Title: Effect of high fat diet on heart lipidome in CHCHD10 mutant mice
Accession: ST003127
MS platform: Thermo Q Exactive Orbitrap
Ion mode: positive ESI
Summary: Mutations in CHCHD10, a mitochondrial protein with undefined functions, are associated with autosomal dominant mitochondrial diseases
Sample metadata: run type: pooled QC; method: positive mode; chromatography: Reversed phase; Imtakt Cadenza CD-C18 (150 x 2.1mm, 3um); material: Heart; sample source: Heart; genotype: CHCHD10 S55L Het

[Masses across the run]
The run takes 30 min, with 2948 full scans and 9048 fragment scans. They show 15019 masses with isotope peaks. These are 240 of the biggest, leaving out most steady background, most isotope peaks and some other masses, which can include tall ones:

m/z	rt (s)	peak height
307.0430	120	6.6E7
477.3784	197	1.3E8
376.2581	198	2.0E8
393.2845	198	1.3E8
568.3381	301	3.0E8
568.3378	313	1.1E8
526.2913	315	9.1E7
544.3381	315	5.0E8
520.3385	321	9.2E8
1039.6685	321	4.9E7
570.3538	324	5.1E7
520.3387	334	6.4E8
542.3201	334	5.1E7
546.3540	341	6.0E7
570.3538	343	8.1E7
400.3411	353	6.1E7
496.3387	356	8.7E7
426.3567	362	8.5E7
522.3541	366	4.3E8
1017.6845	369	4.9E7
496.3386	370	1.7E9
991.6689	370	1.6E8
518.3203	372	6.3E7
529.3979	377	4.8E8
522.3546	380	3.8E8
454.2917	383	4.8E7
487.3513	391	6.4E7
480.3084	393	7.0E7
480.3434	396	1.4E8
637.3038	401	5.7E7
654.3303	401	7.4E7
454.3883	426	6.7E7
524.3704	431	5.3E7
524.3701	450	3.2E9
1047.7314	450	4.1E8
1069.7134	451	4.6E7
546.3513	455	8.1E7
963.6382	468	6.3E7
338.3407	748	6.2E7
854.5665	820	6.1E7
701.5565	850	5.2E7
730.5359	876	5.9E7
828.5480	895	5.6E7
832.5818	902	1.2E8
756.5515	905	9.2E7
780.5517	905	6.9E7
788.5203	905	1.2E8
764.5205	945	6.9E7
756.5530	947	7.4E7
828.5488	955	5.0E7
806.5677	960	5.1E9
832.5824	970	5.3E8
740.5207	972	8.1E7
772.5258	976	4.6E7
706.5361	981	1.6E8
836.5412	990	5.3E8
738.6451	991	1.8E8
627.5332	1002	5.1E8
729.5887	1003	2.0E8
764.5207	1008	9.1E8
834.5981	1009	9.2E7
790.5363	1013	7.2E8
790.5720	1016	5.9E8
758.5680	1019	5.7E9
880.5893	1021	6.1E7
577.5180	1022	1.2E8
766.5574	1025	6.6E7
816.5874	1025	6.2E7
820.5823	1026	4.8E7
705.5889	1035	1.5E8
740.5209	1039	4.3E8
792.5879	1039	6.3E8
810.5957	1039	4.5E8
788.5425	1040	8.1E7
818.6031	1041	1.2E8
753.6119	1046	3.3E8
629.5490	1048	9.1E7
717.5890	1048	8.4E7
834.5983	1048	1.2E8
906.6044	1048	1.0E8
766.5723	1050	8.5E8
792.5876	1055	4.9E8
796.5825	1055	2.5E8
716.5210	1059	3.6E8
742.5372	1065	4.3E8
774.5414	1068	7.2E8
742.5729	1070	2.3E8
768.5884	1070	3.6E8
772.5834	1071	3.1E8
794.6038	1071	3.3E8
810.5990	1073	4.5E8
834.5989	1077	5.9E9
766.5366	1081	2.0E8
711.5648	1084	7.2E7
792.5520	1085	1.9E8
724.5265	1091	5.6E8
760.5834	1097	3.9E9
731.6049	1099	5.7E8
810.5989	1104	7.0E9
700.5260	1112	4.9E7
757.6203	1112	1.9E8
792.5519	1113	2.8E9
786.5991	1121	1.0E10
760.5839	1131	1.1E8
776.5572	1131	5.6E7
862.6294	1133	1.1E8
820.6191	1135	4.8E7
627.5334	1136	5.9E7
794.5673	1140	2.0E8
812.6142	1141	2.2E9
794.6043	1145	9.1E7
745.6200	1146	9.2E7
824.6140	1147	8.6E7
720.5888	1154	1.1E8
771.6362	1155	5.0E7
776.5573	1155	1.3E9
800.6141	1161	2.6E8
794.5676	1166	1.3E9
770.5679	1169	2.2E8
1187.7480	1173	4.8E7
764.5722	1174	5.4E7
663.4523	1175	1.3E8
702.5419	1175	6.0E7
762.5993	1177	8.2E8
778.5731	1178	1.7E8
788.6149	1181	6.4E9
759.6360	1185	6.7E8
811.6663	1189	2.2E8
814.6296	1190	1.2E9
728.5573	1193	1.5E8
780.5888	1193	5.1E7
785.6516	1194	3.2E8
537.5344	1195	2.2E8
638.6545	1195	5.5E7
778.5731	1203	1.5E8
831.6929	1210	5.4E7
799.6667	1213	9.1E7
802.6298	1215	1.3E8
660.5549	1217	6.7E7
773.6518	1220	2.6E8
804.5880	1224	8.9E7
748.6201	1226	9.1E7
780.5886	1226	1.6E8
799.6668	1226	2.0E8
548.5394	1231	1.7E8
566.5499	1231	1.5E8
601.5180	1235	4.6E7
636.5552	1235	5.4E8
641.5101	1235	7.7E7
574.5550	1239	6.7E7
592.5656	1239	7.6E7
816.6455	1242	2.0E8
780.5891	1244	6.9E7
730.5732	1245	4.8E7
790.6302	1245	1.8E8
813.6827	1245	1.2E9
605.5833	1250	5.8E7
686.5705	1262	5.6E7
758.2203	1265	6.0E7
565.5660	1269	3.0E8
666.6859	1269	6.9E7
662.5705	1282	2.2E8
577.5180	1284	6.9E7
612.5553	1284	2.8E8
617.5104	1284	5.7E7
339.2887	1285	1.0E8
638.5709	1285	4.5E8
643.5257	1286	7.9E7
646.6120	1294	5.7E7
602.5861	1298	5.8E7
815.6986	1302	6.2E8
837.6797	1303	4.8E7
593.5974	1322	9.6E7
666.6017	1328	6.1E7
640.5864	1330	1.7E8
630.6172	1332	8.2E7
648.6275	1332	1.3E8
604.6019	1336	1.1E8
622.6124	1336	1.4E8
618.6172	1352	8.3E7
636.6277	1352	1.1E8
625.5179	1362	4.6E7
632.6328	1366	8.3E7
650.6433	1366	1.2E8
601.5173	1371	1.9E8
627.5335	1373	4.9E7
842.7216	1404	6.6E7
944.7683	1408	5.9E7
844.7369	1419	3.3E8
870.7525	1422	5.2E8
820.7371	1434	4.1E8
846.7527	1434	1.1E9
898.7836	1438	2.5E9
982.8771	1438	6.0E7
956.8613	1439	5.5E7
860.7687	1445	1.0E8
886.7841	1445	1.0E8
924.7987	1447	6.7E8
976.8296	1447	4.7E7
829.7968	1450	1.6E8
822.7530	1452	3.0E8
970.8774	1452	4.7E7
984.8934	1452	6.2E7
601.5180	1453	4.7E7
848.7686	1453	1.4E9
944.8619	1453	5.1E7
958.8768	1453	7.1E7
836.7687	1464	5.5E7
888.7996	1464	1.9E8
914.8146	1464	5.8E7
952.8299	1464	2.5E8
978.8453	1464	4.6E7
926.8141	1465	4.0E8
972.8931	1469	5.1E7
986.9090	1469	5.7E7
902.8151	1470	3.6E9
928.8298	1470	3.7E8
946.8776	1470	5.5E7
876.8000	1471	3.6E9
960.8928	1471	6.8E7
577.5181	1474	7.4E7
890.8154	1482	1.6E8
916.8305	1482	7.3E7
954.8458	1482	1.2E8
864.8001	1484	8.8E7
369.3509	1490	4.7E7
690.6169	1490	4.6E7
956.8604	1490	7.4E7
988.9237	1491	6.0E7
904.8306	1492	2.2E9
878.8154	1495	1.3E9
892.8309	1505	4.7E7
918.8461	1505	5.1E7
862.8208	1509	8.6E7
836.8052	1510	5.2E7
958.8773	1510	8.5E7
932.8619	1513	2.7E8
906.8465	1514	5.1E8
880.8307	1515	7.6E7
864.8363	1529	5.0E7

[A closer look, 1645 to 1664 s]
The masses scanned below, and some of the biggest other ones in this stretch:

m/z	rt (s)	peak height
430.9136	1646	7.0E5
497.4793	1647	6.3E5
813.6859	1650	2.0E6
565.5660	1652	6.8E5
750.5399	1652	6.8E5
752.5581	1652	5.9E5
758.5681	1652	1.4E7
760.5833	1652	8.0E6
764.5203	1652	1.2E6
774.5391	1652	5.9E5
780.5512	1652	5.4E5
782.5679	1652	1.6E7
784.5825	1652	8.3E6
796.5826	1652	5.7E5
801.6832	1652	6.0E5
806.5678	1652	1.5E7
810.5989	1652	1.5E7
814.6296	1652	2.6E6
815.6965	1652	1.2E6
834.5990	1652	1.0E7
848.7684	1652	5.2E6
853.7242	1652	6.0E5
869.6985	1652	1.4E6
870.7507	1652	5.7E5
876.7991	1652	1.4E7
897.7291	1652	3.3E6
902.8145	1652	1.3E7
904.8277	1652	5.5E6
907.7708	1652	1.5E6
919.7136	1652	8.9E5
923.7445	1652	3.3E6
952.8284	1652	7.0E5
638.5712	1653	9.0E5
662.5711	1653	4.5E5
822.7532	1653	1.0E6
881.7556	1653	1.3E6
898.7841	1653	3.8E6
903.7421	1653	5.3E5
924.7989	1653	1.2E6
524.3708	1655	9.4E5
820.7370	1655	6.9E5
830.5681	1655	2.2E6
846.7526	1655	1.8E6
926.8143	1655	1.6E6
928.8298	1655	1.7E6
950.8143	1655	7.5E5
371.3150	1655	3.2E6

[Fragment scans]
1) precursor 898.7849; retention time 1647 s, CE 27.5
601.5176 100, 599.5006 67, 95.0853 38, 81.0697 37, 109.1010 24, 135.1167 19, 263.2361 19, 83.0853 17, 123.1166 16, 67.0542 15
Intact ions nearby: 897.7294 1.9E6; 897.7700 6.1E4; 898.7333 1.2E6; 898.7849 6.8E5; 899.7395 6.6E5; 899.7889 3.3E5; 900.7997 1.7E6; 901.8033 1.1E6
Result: C57H104NO6+; most likely C57H100O6 as [M+NH4]+. No structure assigned. Confidence 0.96. Likely class: Glycerolipids.
Fragment ions: 67.0542 = C5H7+; 81.0697 = C6H9+; 83.0853 = C6H11+; 95.0853 = C7H11+; 109.1010 = C8H13+; 123.1166 = C9H15+; 135.1167 = C10H15+; 263.2361 = C18H31O+; 599.5006 = C39H67O4+; 601.5176 = C39H69O4+

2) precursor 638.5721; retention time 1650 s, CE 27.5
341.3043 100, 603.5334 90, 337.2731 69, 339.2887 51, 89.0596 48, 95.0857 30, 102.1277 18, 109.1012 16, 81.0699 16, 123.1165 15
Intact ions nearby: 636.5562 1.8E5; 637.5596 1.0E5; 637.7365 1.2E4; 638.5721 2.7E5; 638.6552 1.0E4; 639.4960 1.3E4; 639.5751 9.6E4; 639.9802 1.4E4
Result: Ion formula C39H76NO5+; adduct and structure open. Confidence 1.00. Likely class: Glycerolipids.
Fragment ions: 81.0699 = C6H9+; 95.0857 = C7H11+; 109.1012 = C8H13+; 123.1165 = C9H15+; 337.2731 = C21H37O3+; 339.2887 = C21H39O3+; 341.3043 = C21H41O3+; 603.5334 = C39H71O4+ (loss of H2O + NH3)

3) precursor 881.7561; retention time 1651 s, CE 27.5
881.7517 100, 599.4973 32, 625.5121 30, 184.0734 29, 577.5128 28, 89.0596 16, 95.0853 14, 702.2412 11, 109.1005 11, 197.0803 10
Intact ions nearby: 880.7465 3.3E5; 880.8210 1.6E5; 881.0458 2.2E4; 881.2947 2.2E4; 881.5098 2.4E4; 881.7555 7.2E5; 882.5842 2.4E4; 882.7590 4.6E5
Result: Low-mass fragments fit 109.1005 C8H13+, 95.0853 C7H11+, 89.0596 C4H9O2+.

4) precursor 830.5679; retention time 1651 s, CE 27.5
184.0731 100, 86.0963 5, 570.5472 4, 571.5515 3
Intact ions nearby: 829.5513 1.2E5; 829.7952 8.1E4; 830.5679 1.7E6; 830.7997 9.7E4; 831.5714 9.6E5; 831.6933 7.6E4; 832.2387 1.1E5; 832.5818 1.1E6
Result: Ion formula C48H81NO8P+; adduct and structure open. Confidence 0.97. Likely class: Glycerophospholipids.
Fragment ions: 86.0963 = C5H12N+

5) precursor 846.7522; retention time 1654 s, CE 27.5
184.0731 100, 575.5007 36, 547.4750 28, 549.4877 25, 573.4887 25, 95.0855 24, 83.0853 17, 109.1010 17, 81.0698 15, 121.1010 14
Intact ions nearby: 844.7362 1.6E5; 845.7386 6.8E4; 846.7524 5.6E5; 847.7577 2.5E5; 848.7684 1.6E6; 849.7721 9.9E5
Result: Level 3: TG 50:3 | C53H96O6 | [M+NH4]+.
Fragment ions: 81.0698 = C6H9+; 83.0853 = C6H11+; 95.0855 = C7H11+; 109.1010 = C8H13+; 121.1010 = C9H13+; 549.4877 = C35H65O4+; 573.4887 = C37H65O4+; 575.5007 = C37H67O4+

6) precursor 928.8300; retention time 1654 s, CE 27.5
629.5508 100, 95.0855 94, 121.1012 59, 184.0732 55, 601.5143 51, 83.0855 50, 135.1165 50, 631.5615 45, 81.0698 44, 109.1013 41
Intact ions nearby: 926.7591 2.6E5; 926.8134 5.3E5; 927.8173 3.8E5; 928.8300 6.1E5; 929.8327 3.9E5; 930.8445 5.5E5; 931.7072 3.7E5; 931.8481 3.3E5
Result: Level 3: TG 56:4 | C59H106O6 | [M+NH4]+.
Fragment ions: 81.0698 = C6H9+; 83.0855 = C6H11+; 95.0855 = C7H11+; 109.1013 = C8H13+; 121.1012 = C9H13+; 135.1165 = C10H15+; 629.5508 = C41H73O4+

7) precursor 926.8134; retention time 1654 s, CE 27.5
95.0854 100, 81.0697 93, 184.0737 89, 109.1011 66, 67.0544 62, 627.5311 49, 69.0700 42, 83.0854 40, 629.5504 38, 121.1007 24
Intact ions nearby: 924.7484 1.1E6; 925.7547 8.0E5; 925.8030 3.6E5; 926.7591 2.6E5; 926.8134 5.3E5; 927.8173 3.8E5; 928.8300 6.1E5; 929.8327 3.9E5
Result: The ion is best explained as C59H108NO6+.
Fragment ions: 67.0544 = C5H7+; 69.0700 = C5H9+; 81.0697 = C6H9+; 83.0854 = C6H11+; 95.0854 = C7H11+; 109.1011 = C8H13+; 121.1007 = C9H13+; 629.5504 = C41H73O4+

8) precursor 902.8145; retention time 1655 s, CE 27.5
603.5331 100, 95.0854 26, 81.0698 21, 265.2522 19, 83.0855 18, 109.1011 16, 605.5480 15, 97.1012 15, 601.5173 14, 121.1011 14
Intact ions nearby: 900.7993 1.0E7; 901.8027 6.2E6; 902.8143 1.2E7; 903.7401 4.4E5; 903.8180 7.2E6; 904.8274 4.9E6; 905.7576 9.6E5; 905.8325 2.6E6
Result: [M+NH4]+ of TG 54:3, C57H104O6 (rule-based lipid annotation).
Fragment ions: 81.0698 = C6H9+; 83.0855 = C6H11+; 95.0854 = C7H11+; 97.1012 = C7H13+; 109.1011 = C8H13+; 121.1011 = C9H13+; 265.2522 = C18H33O+; 601.5173 = C39H69O4+; 603.5331 = C39H71O4+; 605.5480 = C39H73O4+

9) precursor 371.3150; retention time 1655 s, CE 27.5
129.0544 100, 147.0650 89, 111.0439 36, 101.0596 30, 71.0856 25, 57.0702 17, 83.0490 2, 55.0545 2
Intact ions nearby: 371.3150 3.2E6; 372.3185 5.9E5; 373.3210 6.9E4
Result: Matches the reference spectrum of Di(2-ethylhexyl) adipate. Formula C22H42O4, ion [M+H]+, structure CCCCC(CC)COC(=O)CCCCC(=O)OCC(CC)CCCC. Class: Lipids and lipid-like molecules / Fatty Acyls.
Fragment ions: 55.0545 = C4H7+; 57.0702 = C4H9+; 71.0856 = C5H11+; 101.0596 = C5H9O2+; 111.0439 = C6H7O2+; 129.0544 = C6H9O3+; 147.0650 = C6H11O4+

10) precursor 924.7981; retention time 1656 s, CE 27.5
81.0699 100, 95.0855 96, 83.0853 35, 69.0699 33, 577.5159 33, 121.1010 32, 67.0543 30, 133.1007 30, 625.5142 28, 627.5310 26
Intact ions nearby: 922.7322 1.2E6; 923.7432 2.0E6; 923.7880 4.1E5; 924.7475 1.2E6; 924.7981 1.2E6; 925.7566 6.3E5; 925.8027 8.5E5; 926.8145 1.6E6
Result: Ion formula C57H107NNaO6+; adduct and structure open. This ion alone may not settle the call. Confidence 0.91.
Fragment ions: 67.0543 = C5H7+; 69.0699 = C5H9+; 81.0699 = C6H9+; 83.0853 = C6H11+; 95.0855 = C7H11+; 121.1010 = C9H13+; 133.1007 = C10H13+; 577.5159 = C35H70NaO4+; 625.5142 = C39H70NaO4+; 627.5310 = C39H72NaO4+

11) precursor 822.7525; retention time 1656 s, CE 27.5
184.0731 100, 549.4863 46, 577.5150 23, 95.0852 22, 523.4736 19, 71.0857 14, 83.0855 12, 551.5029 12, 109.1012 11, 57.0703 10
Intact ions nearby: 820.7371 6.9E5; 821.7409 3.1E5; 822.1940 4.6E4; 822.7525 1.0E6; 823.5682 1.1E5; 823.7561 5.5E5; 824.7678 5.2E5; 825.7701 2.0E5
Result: triacylglycerol; TG 48:1; C51H96O6; [M+NH4]+.
Fragment ions: 57.0703 = C4H9+; 71.0857 = C5H11+; 83.0855 = C6H11+; 95.0852 = C7H11+; 109.1012 = C8H13+; 549.4863 = C35H65O4+; 551.5029 = C35H67O4+

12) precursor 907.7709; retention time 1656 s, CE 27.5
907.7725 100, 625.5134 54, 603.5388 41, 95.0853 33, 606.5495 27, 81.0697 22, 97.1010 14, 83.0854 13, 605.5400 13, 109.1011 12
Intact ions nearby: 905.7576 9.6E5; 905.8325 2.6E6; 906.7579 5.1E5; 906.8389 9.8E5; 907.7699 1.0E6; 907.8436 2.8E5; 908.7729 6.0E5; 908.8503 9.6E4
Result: Appears at about the same time as scan 8, and the two masses fit one molecule, C57H104O6, as [M+NH4]+ there and [M+Na]+ here. So this ion is probably C57H104NaO6+.
Fragment ions: 81.0697 = C6H9+; 83.0854 = C6H11+; 95.0853 = C7H11+; 97.1010 = C7H13+; 109.1011 = C8H13+; 625.5134 = C39H70NaO4+; 907.7725 = C57H104NaO6+ precursor

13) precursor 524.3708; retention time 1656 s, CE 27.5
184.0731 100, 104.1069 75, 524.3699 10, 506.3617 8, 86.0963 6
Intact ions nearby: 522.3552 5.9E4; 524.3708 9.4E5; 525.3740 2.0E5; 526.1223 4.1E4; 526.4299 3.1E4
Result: Level 3: LPC 18:0 | C26H54NO7P | [M+H]+.
Fragment ions: 86.0963 = C5H12N+; 104.1069 = C5H14NO+; 506.3617 = C26H53NO6P+ (loss of H2O); 524.3699 = C26H55NO7P+ precursor

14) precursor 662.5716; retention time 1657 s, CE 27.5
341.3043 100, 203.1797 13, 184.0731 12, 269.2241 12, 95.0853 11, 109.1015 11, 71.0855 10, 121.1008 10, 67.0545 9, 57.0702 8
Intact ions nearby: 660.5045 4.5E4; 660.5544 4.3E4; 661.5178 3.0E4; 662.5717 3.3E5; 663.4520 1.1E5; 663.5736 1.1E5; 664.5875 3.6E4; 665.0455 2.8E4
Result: Tentative composition C41H76NO5+.
Fragment ions: 57.0702 = C4H9+; 67.0545 = C5H7+; 71.0855 = C5H11+; 95.0853 = C7H11+; 109.1015 = C8H13+; 121.1008 = C9H13+; 203.1797 = C15H23+; 341.3043 = C21H41O3+

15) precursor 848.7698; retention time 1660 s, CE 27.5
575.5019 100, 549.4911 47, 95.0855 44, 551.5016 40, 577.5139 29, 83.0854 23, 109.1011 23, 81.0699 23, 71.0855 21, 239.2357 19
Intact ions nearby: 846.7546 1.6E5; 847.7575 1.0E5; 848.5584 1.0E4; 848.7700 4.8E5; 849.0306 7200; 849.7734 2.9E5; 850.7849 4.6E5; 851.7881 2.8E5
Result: [M+NH4]+ of TG 50:2, C53H98O6 (rule-based lipid annotation).
Fragment ions: 71.0855 = C5H11+; 81.0699 = C6H9+; 83.0854 = C6H11+; 95.0855 = C7H11+; 109.1011 = C8H13+; 239.2357 = C16H31O+; 551.5016 = C35H67O4+; 575.5019 = C37H67O4+

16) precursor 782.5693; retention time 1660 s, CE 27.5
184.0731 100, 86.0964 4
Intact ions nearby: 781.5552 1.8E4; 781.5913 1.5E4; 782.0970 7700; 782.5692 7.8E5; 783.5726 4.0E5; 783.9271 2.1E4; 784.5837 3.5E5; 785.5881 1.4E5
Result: Lipid PC 36:4 (C44H80NO8P, [M+H]+); chains and positions are not fixed. Confidence 0.93.

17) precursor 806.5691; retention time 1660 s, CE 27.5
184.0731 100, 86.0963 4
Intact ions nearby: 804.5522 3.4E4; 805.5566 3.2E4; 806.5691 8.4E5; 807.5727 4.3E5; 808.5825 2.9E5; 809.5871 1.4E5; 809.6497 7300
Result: C46H81NO8P+; most likely C46H80NO8P as [M+H]+. No structure assigned. Confidence 0.88. Likely class: Glycerophospholipids.

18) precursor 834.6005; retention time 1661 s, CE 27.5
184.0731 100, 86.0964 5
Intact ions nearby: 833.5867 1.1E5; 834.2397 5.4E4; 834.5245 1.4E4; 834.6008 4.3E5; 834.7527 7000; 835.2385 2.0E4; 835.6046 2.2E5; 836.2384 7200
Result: Lipid PC 40:6 (C48H84NO8P, [M+H]+); chains and positions are not fixed. Confidence 0.95.
Fragment ions: 86.0964 = C5H12N+

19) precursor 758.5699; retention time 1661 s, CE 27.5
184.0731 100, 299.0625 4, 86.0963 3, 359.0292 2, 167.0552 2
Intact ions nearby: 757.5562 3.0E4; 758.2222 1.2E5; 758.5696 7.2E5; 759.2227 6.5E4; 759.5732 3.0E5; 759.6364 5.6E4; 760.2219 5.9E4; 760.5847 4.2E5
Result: phosphatidylcholine; PC 34:2; C42H80NO8P; [M+H]+.

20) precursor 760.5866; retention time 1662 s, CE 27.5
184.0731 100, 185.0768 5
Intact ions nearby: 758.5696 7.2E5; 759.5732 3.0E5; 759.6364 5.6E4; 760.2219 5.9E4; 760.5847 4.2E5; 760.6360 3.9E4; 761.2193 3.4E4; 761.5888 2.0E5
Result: [M+H]+ of PC 34:1, C42H82NO8P (rule-based lipid annotation).

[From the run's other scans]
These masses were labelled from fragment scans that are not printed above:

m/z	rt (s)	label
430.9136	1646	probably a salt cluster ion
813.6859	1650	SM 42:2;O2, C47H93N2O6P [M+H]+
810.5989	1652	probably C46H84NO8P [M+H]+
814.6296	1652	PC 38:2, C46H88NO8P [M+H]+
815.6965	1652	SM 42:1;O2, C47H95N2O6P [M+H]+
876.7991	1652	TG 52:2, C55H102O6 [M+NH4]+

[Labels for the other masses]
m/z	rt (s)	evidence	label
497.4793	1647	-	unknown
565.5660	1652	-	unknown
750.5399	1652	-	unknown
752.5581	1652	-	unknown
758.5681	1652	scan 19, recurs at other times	PC 34:2, C42H80NO8P [M+H]+ (perhaps background, or a peak's tail)
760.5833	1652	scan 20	PC 34:1, C42H82NO8P [M+H]+
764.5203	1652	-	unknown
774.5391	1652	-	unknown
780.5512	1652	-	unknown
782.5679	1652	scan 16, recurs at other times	PC 36:4, C44H80NO8P [M+H]+ (perhaps background, or a peak's tail)
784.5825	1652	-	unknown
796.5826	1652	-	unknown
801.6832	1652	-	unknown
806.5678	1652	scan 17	probably C46H80NO8P [M+H]+
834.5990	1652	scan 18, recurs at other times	PC 40:6, C48H84NO8P [M+H]+ (perhaps background, or a peak's tail)
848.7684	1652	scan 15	TG 50:2, C53H98O6 [M+NH4]+
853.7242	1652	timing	probably [M+Na]+ of the molecule that gives 848.7684 (TG 50:2)
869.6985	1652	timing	probably [M+K]+ of the molecule that gives 848.7684 (TG 50:2)
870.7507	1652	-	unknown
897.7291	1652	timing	probably [M+K]+ of the molecule that gives 876.7991 (TG 52:2)
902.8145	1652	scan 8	TG 54:3, C57H104O6 [M+NH4]+
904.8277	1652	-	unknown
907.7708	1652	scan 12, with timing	probably [M+Na]+ of the molecule that gives 902.8145 (TG 54:3)
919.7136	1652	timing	probably [M+K]+ of the molecule that gives 898.7841 (C57H100O6)
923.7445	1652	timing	probably [M+K]+ of the molecule that gives 902.8145 (TG 54:3)
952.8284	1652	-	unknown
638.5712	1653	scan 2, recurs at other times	C39H76NO5+ (perhaps background, or a peak's tail)
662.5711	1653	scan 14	tentatively C41H76NO5+
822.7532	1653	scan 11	TG 48:1, C51H96O6 [M+NH4]+
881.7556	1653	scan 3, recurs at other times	unknown (perhaps background, or a peak's tail)
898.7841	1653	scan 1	probably C57H100O6 [M+NH4]+
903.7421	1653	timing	probably [M+Na]+ of the molecule that gives 898.7841 (C57H100O6)
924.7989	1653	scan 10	probably C57H107NNaO6+
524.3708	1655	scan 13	LPC 18:0, C26H54NO7P [M+H]+
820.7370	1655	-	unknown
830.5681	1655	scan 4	C48H81NO8P+
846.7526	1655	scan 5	TG 50:3, C53H96O6 [M+NH4]+
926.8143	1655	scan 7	C59H108NO6+
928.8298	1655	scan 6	TG 56:4, C59H106O6 [M+NH4]+
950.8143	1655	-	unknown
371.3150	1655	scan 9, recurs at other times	putatively Di(2-ethylhexyl) adipate, C22H42O4 [M+H]+, usually a lab contaminant (perhaps background, or a peak's tail)

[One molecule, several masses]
- At 1652 s, 3 masses probably come from one molecule, TG 54:3 (C57H104O6): 902.8145 [M+NH4]+, 907.7708 [M+Na]+ and 923.7445 [M+K]+.
- At 1652 s, 3 masses probably come from one molecule, TG 50:2 (C53H98O6): 848.7684 [M+NH4]+, 853.7242 [M+Na]+ and 869.6985 [M+K]+.
- At 1652 s, 2 masses probably come from one molecule, TG 52:2 (C55H102O6): 876.7991 [M+NH4]+ and 897.7291 [M+K]+.
- At 1653 s, 3 masses probably come from one molecule, C57H100O6: 898.7841 [M+NH4]+, 903.7421 [M+Na]+ and 919.7136 [M+K]+.